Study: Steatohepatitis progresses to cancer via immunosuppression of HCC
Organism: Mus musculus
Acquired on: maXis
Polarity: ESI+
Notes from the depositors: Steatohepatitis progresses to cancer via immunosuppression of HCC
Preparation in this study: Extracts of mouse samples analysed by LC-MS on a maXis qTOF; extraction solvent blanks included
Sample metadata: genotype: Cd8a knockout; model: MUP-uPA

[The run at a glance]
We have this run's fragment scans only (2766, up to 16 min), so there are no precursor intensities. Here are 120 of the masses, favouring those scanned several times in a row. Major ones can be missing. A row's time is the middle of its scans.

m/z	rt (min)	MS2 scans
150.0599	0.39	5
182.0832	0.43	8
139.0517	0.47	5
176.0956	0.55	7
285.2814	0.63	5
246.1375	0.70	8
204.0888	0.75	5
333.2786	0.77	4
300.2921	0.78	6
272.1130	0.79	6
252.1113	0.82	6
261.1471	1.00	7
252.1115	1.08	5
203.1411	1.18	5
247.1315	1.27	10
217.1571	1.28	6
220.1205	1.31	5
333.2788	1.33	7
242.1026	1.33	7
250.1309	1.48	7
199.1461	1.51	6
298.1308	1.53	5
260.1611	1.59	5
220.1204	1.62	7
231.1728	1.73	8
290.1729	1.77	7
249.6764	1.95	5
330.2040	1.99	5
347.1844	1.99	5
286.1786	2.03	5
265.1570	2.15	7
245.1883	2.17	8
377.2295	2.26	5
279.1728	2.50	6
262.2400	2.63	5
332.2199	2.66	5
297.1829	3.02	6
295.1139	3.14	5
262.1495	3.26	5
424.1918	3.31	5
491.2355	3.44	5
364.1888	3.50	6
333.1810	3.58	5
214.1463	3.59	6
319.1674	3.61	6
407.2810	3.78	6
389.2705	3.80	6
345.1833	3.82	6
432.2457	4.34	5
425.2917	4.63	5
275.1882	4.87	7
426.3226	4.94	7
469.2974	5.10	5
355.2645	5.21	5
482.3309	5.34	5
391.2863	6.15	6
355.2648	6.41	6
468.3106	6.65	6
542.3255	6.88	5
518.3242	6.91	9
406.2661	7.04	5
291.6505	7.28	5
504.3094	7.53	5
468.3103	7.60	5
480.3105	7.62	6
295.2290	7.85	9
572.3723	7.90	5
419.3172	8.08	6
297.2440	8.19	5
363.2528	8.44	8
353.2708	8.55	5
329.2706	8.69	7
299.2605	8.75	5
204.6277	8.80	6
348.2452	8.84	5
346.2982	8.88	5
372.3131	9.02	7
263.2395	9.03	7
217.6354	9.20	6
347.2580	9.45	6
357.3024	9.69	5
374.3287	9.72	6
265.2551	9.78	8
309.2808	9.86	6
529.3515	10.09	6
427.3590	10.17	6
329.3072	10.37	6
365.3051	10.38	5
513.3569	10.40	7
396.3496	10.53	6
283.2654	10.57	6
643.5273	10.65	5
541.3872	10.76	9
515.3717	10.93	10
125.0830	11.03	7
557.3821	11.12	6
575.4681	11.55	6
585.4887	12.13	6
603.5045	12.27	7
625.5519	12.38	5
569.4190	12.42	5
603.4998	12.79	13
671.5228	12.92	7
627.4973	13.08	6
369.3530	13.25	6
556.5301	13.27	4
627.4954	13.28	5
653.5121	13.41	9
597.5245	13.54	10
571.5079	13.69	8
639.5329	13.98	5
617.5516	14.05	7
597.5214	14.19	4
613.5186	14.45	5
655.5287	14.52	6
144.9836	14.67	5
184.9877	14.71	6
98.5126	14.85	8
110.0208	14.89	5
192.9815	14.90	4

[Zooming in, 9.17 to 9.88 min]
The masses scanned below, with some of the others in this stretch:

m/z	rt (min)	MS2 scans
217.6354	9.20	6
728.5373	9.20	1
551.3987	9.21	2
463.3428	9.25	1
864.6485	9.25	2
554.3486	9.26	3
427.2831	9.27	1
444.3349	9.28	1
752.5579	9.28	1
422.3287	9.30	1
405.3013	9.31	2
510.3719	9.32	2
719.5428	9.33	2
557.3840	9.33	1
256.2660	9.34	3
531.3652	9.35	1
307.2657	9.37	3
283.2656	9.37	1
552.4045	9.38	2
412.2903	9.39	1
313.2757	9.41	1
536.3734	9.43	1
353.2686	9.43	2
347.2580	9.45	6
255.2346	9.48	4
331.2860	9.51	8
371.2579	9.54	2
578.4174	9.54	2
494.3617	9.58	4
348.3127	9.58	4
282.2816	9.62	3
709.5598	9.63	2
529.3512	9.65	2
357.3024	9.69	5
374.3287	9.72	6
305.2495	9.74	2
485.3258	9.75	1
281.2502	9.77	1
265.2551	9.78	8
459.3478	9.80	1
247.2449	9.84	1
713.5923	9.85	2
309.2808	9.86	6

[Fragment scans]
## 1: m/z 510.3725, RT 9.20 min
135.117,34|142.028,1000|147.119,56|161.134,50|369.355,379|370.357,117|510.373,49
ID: Level 3: C29H52NO4P | [M+H]+ | C(N)COP(=O)(O)OC1CCC2(C)C(=CCC3C2CCC2(C)C(C(C)CCCC(C)C)CCC32)C1 or isomer.
Assigned peaks: 135.117 C10H15+ | 142.028 C2H9NO4P+ | 147.119 C11H15+ | 161.134 C12H17+ | 369.355 C27H45+ | 510.373 precursor

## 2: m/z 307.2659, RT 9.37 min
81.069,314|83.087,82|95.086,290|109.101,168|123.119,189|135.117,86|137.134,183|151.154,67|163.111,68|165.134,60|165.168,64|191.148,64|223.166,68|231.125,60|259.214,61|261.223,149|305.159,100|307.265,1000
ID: The ion is C20H35O2+.
Assigned peaks: 81.069 C6H9+ | 83.087 C6H11+ | 95.086 C7H11+ | 109.101 C8H13+ | 123.119 C9H15+ | 135.117 C10H15+ | 137.134 C10H17+ | 163.111 C11H15O+ | 261.223 C18H29O+ (C2H6O lost) | 307.265 precursor

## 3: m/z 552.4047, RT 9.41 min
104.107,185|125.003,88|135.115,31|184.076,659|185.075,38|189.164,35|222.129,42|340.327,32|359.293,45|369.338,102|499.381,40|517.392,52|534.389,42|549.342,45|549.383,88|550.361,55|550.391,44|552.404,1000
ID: LPC 20:0, C28H58NO7P, [M+H]+; lysophosphatidylcholine by its class-specific fragments.
Assigned peaks: 104.107 C5H14NO+ | 189.164 C14H21+ | 369.338 C23H45O3+ | 499.381 C25H56O7P+ (C3H3N lost) | 552.404 precursor

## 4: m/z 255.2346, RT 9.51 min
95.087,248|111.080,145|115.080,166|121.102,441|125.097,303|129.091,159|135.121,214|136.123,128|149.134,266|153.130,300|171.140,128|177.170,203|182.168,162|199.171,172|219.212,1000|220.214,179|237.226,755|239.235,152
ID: The ion is C16H31O2+.
Assigned peaks: 95.087 C7H11+ | 111.080 C7H11O+ | 121.102 C9H13+ | 125.097 C8H13O+ | 129.091 C7H13O2+ | 153.130 C10H17O+ | 171.140 C10H19O2+ (C6H12 lost) | 199.171 C12H23O2+ (C4H8 lost) | 219.212 C16H27+ (2 H2O lost)
Possible structures for C16H30O2 [M+H]+ (probability): 5-hexadecanolide, CCCCCCCCCCCC1CCCC(=O)O1 14% | 7-decyloxepan-2-one, CCCCCCCCCCC1CCCCC(=O)O1 5% | not listed 81%

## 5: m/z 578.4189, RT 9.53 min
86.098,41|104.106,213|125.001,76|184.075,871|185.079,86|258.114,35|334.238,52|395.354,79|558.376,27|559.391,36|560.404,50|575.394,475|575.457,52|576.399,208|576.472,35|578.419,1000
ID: LPC 22:1, C30H60NO7P, [M+H]+; lysophosphatidylcholine by its class-specific fragments.
Assigned peaks: 86.098 C5H12N+ | 104.106 C5H14NO+ | 125.001 C2H6O4P+ | 184.075 C5H15NO4P+ | 395.354 C25H47O3+ | 578.419 precursor

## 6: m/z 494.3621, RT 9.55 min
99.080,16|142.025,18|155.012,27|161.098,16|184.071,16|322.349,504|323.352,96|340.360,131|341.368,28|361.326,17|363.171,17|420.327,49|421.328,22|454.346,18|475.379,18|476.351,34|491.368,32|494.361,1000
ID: C25H52NO6P, [M+H]+: LPE O-20:1 or an isomer (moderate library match).
Assigned peaks: 322.349 C22H44N+ | 340.360 C22H46NO+ | 420.327 C22H47NO4P+ (C3H6O2 lost) | 476.351 C25H51NO5P+ (H2O lost) | 494.361 precursor

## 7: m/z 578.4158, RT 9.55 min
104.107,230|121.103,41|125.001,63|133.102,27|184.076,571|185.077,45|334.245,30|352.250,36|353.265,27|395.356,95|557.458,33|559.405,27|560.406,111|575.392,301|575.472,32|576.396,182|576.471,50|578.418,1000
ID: Probably PC O-22:1, C30H60NO7P, as [M+H]+.
Assigned peaks: 104.107 C5H14NO+ | 121.103 C9H13+ | 125.001 C2H6O4P+ | 133.102 C10H13+ | 395.356 C25H47O3+ | 560.406 C30H59NO6P+ (H2O lost) | 578.418 precursor

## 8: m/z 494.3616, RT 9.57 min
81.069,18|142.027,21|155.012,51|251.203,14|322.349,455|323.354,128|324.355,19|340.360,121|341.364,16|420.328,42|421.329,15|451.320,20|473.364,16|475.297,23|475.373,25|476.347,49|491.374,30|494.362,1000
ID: Tentative: LPE O-20:1 (C25H52NO6P, [M+H]+). Double-bond position and branching are not determined. Belongs to ether lysophosphatidylethanolamine.
Assigned peaks: 322.349 C22H44N+ | 340.360 C22H46NO+ | 420.328 C22H47NO4P+ (C3H6O2 lost) | 494.362 precursor

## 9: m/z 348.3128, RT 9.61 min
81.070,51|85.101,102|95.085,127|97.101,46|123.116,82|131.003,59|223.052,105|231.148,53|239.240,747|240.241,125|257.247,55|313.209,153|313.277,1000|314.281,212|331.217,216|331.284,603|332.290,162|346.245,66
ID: [M+NH4]+ of C19H38O4. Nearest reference: MG 16:0; the fit is partial.
Assigned peaks: 81.070 C6H9+ | 85.101 C6H13+ | 95.085 C7H11+ | 97.101 C7H13+ | 123.116 C9H15+ | 239.240 C16H31O+ | 257.247 C16H33O2+ (C3H9NO2 lost) | 313.277 C19H37O3+ (H2O + NH3 lost) | 331.284 C19H39O4+ (NH3 lost)

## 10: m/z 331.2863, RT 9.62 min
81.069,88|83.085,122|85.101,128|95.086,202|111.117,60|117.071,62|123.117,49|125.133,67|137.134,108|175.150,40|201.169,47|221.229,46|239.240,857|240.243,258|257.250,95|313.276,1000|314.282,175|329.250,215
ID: Elutes with scan 9, and together they fit one molecule, C19H38O4, as [M+NH4]+ there and [M+H]+ here. That would make the ion C19H39O4+.
Assigned peaks: 81.069 C6H9+ | 83.085 C6H11+ | 85.101 C6H13+ | 95.086 C7H11+ | 111.117 C8H15+ | 117.071 C9H9+ | 123.117 C9H15+ | 125.133 C9H17+ | 137.134 C10H17+ | 175.150 C13H19+ | 221.229 C16H29+ | 239.240 C16H31O+ (C3H8O3 lost) | 257.250 C16H33O2+ (C3H6O2 lost) | 313.276 C19H37O3+ (H2O lost)

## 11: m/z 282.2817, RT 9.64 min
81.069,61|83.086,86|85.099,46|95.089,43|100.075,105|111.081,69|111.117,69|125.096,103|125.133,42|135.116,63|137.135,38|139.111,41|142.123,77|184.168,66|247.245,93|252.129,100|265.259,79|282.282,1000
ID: The ion is C18H36NO+.
Assigned peaks: 83.086 C6H11+ | 100.075 C5H10NO+ | 111.081 C7H11O+ | 111.117 C8H15+ | 125.096 C8H13O+ | 125.133 C9H17+ | 135.116 C10H15+ | 137.135 C10H17+ | 139.111 C9H15O+ | 142.123 C8H16NO+ | 247.245 C18H31+ (H2O + NH3 lost) | 282.282 precursor

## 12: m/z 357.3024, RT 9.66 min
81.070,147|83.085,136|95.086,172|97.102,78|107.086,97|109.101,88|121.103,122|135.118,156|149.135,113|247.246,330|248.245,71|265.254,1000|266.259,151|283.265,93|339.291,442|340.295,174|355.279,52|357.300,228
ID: C21H40O4, seen as [M+H]+: MG 18:1. The chain is known only by its carbons and double bonds.
Assigned peaks: 81.070 C6H9+ | 83.085 C6H11+ | 95.086 C7H11+ | 97.102 C7H13+ | 107.086 C8H11+ | 109.101 C8H13+ | 121.103 C9H13+ | 135.118 C10H15+ | 149.135 C11H17+ | 247.246 C18H31+ | 265.254 C18H33O+ (C3H8O3 lost) | 283.265 C18H35O2+ (C3H6O2 lost) | 339.291 C21H39O3+ (H2O lost) | 357.300 precursor

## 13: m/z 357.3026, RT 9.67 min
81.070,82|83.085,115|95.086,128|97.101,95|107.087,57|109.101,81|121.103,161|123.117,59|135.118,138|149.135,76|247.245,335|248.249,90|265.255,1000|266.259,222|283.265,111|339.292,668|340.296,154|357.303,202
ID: Lipid MG 18:1 (C21H40O4, [M+H]+), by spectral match.
Assigned peaks: 81.070 C6H9+ | 83.085 C6H11+ | 95.086 C7H11+ | 97.101 C7H13+ | 107.087 C8H11+ | 109.101 C8H13+ | 121.103 C9H13+ | 123.117 C9H15+ | 135.118 C10H15+ | 149.135 C11H17+ | 247.245 C18H31+ | 265.255 C18H33O+ (C3H8O3 lost) | 283.265 C18H35O2+ (C3H6O2 lost) | 339.292 C21H39O3+ (H2O lost) | 357.303 precursor

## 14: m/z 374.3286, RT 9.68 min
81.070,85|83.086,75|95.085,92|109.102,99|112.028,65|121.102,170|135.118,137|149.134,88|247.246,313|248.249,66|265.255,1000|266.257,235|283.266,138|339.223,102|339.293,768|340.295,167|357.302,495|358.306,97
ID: Comes out with scan 12, and together they fit one molecule, C21H40O4, as [M+H]+ there and [M+NH4]+ here. Lipid MG 18:1 (C21H40O4, [M+NH4]+); chains and positions are not fixed.
Assigned peaks: 81.070 C6H9+ | 83.086 C6H11+ | 95.085 C7H11+ | 109.102 C8H13+ | 121.102 C9H13+ | 135.118 C10H15+ | 149.134 C11H17+ | 247.246 C18H31+ | 265.255 C18H33O+ | 283.266 C18H35O2+ (C3H9NO2 lost) | 339.293 C21H39O3+ (H2O + NH3 lost) | 357.302 C21H41O4+ (NH3 lost)

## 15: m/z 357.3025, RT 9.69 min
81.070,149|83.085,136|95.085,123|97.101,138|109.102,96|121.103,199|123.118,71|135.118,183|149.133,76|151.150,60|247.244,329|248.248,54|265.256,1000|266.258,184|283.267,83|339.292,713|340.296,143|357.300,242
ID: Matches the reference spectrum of MG 18:1: C21H40O4, ion [M+H]+. (monoacylglycerol).
Assigned peaks: 81.070 C6H9+ | 83.085 C6H11+ | 95.085 C7H11+ | 97.101 C7H13+ | 109.102 C8H13+ | 121.103 C9H13+ | 123.118 C9H15+ | 135.118 C10H15+ | 149.133 C11H17+ | 151.150 C11H19+ | 247.244 C18H31+ | 265.256 C18H33O+ (C3H8O3 lost) | 283.267 C18H35O2+ (C3H6O2 lost) | 339.292 C21H39O3+ (H2O lost) | 357.300 precursor

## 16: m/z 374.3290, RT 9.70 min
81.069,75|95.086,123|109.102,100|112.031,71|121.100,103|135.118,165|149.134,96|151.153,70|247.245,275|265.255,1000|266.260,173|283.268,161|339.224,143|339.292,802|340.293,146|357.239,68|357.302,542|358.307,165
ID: Appears at about the same time as scan 12, and the two masses fit one molecule, C21H40O4, as [M+H]+ there and [M+NH4]+ here. Lipid MG 18:1 (C21H40O4, [M+NH4]+); chains and positions are not fixed.
Assigned peaks: 81.069 C6H9+ | 95.086 C7H11+ | 109.102 C8H13+ | 121.100 C9H13+ | 135.118 C10H15+ | 149.134 C11H17+ | 247.245 C18H31+ | 265.255 C18H33O+ | 283.268 C18H35O2+ (C3H9NO2 lost) | 339.292 C21H39O3+ (H2O + NH3 lost) | 357.302 C21H41O4+ (NH3 lost)

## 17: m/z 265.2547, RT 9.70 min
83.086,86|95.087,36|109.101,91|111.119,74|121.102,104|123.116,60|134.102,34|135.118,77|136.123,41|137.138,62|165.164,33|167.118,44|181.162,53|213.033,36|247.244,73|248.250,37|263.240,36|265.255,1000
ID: The ion is C18H33O+. Possibly formed in the source.
Assigned peaks: 83.086 C6H11+ | 95.087 C7H11+ | 109.101 C8H13+ | 111.119 C8H15+ | 121.102 C9H13+ | 123.116 C9H15+ | 135.118 C10H15+ | 165.164 C12H21+ | 181.162 C12H21O+ (C6H12 lost) | 247.244 C18H31+ (H2O lost) | 265.255 precursor

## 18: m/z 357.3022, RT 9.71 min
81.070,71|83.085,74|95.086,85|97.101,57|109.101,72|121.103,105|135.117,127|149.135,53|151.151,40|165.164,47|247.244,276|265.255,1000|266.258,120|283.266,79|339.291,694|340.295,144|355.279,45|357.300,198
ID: [M+H]+ of MG 18:1, C21H40O4; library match, given at the level the spectrum supports.
Assigned peaks: 81.070 C6H9+ | 83.085 C6H11+ | 95.086 C7H11+ | 97.101 C7H13+ | 109.101 C8H13+ | 121.103 C9H13+ | 135.117 C10H15+ | 149.135 C11H17+ | 151.151 C11H19+ | 165.164 C12H21+ | 247.244 C18H31+ | 265.255 C18H33O+ (C3H8O3 lost) | 283.266 C18H35O2+ (C3H6O2 lost) | 339.291 C21H39O3+ (H2O lost) | 357.300 precursor

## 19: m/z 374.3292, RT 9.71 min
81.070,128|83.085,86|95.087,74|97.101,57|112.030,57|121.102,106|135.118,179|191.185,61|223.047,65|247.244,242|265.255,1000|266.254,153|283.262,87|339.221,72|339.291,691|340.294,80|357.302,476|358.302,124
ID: Elutes with scan 12, and together they fit one molecule, C21H40O4, as [M+H]+ there and [M+NH4]+ here. Lipid MG 18:1 (C21H40O4, [M+NH4]+); chains and positions are not fixed.
Assigned peaks: 81.070 C6H9+ | 83.085 C6H11+ | 95.087 C7H11+ | 97.101 C7H13+ | 121.102 C9H13+ | 135.118 C10H15+ | 247.244 C18H31+ | 265.255 C18H33O+ | 283.262 C18H35O2+ (C3H9NO2 lost) | 339.291 C21H39O3+ (H2O + NH3 lost) | 357.302 C21H41O4+ (NH3 lost)

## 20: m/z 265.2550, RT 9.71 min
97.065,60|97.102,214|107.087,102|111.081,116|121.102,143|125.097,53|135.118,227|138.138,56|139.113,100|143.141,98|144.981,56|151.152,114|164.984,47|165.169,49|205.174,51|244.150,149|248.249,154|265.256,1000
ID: The ion is C18H33O+. Possibly formed in the source.
Assigned peaks: 97.065 C6H9O+ | 97.102 C7H13+ | 107.087 C8H11+ | 111.081 C7H11O+ | 121.102 C9H13+ | 125.097 C8H13O+ | 135.118 C10H15+ | 139.113 C9H15O+ | 265.256 precursor

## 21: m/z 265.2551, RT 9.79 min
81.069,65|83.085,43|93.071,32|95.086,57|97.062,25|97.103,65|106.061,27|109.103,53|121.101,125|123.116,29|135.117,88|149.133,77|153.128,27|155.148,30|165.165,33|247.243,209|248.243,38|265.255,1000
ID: The ion is C18H33O+. Possibly formed in the source.
Assigned peaks: 81.069 C6H9+ | 83.085 C6H11+ | 93.071 C7H9+ | 95.086 C7H11+ | 97.103 C7H13+ | 109.103 C8H13+ | 121.101 C9H13+ | 135.117 C10H15+ | 149.133 C11H17+ | 153.128 C10H17O+ | 165.165 C12H21+ | 247.243 C18H31+ (H2O lost) | 265.255 precursor

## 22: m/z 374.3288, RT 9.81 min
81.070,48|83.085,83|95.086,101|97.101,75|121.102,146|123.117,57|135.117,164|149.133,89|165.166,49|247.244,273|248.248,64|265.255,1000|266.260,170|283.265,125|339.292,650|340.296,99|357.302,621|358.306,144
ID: Comes out with scan 12, and together they fit one molecule, C21H40O4, as [M+H]+ there and [M+NH4]+ here. Lipid MG 18:1 (C21H40O4, [M+NH4]+); chains and positions are not fixed.
Assigned peaks: 81.070 C6H9+ | 83.085 C6H11+ | 95.086 C7H11+ | 97.101 C7H13+ | 121.102 C9H13+ | 123.117 C9H15+ | 135.117 C10H15+ | 149.133 C11H17+ | 165.166 C12H21+ | 247.244 C18H31+ | 265.255 C18H33O+ | 283.265 C18H35O2+ (C3H9NO2 lost) | 339.292 C21H39O3+ (H2O + NH3 lost) | 357.302 C21H41O4+ (NH3 lost)

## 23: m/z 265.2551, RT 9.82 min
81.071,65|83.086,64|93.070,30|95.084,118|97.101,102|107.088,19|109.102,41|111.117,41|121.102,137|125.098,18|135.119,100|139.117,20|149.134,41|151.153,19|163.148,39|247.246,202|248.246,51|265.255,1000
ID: The ion is C18H33O+. Likely class: Fatty Acyls. Possibly formed in the source.
Assigned peaks: 81.071 C6H9+ | 83.086 C6H11+ | 93.070 C7H9+ | 97.101 C7H13+ | 109.102 C8H13+ | 111.117 C8H15+ | 121.102 C9H13+ | 125.098 C8H13O+ | 135.119 C10H15+ | 149.134 C11H17+ | 163.148 C12H19+ | 247.246 C18H31+ (H2O lost) | 265.255 precursor

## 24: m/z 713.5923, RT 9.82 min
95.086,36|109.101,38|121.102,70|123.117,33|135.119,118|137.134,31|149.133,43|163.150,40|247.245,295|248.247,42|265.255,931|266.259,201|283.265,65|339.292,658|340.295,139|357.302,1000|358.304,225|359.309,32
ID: The ion is C42H81O8+. Likely class: Glycerolipids.
Assigned peaks: 121.102 C9H13+ | 135.119 C10H15+ | 149.133 C11H17+ | 247.245 C18H31+ | 265.255 C18H33O+ | 283.265 C18H35O2+ | 339.292 C21H39O3+ | 357.302 C21H41O4+

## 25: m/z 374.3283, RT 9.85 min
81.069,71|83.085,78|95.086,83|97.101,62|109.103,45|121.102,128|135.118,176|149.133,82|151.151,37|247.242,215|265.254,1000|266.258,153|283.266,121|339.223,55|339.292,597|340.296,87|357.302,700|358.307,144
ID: Elutes with scan 12, and the two masses fit one molecule, C21H40O4, as [M+H]+ there and [M+NH4]+ here. Lipid MG 18:1 (C21H40O4, [M+NH4]+); chains and positions are not fixed.
Assigned peaks: 81.069 C6H9+ | 83.085 C6H11+ | 95.086 C7H11+ | 97.101 C7H13+ | 109.103 C8H13+ | 121.102 C9H13+ | 135.118 C10H15+ | 149.133 C11H17+ | 247.242 C18H31+ | 265.254 C18H33O+ | 283.266 C18H35O2+ (C3H9NO2 lost) | 339.292 C21H39O3+ (H2O + NH3 lost) | 357.302 C21H41O4+ (NH3 lost)

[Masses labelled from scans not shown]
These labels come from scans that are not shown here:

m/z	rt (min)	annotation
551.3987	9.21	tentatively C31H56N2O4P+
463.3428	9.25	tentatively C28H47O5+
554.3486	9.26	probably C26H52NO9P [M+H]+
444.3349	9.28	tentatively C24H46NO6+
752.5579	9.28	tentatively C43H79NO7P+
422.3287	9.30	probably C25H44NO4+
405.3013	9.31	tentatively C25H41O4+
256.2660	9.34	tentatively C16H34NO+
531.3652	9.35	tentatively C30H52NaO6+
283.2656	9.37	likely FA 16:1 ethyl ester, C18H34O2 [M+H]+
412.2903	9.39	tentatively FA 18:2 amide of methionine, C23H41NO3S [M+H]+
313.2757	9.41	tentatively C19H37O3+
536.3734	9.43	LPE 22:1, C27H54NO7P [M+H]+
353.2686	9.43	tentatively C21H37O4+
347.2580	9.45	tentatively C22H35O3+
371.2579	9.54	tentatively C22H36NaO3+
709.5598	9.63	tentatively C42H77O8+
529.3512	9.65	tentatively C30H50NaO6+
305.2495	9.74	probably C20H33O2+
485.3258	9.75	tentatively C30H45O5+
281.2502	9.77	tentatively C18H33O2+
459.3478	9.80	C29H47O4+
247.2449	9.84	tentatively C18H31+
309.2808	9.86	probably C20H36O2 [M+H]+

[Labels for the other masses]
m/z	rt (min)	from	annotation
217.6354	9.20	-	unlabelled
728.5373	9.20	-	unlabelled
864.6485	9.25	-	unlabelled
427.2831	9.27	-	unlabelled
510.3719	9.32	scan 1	tentatively CC(C)CCCC(C)C1CCC2C3CC=C4CC(OP(=O)(O)OCCN)CCC4(C)C3CCC12C or an isomer, C29H52NO4P [M+H]+
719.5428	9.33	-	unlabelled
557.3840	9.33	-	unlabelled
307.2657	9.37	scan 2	C20H35O2+
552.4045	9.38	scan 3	LPC 20:0, C28H58NO7P [M+H]+
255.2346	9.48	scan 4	C16H31O2+
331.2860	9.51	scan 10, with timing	probably [M+H]+ of the molecule that gives 348.3127 (tentatively MG 16:0 or an isomer)
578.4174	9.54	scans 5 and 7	LPC 22:1, C30H60NO7P [M+H]+
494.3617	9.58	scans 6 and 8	tentatively LPE O-20:1 or an isomer, C25H52NO6P [M+H]+
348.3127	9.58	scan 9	tentatively MG 16:0 or an isomer, C19H38O4 [M+NH4]+
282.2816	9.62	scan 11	C18H36NO+
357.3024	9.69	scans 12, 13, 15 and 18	putatively MG 18:1, C21H40O4 [M+H]+
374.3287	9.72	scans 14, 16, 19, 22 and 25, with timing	probably [M+NH4]+ of the molecule that gives 357.3024 (putatively MG 18:1)
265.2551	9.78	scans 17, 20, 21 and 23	C18H33O+
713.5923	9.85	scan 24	C42H81O8+

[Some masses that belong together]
- At 9.58 min, 2 masses probably come from one molecule, tentatively MG 16:0 or an isomer (C19H38O4): 348.3127 [M+NH4]+ and 331.2860 [M+H]+.
- At 9.69 min, 2 masses probably come from one molecule, putatively MG 18:1 (C21H40O4): 357.3024 [M+H]+ and 374.3287 [M+NH4]+.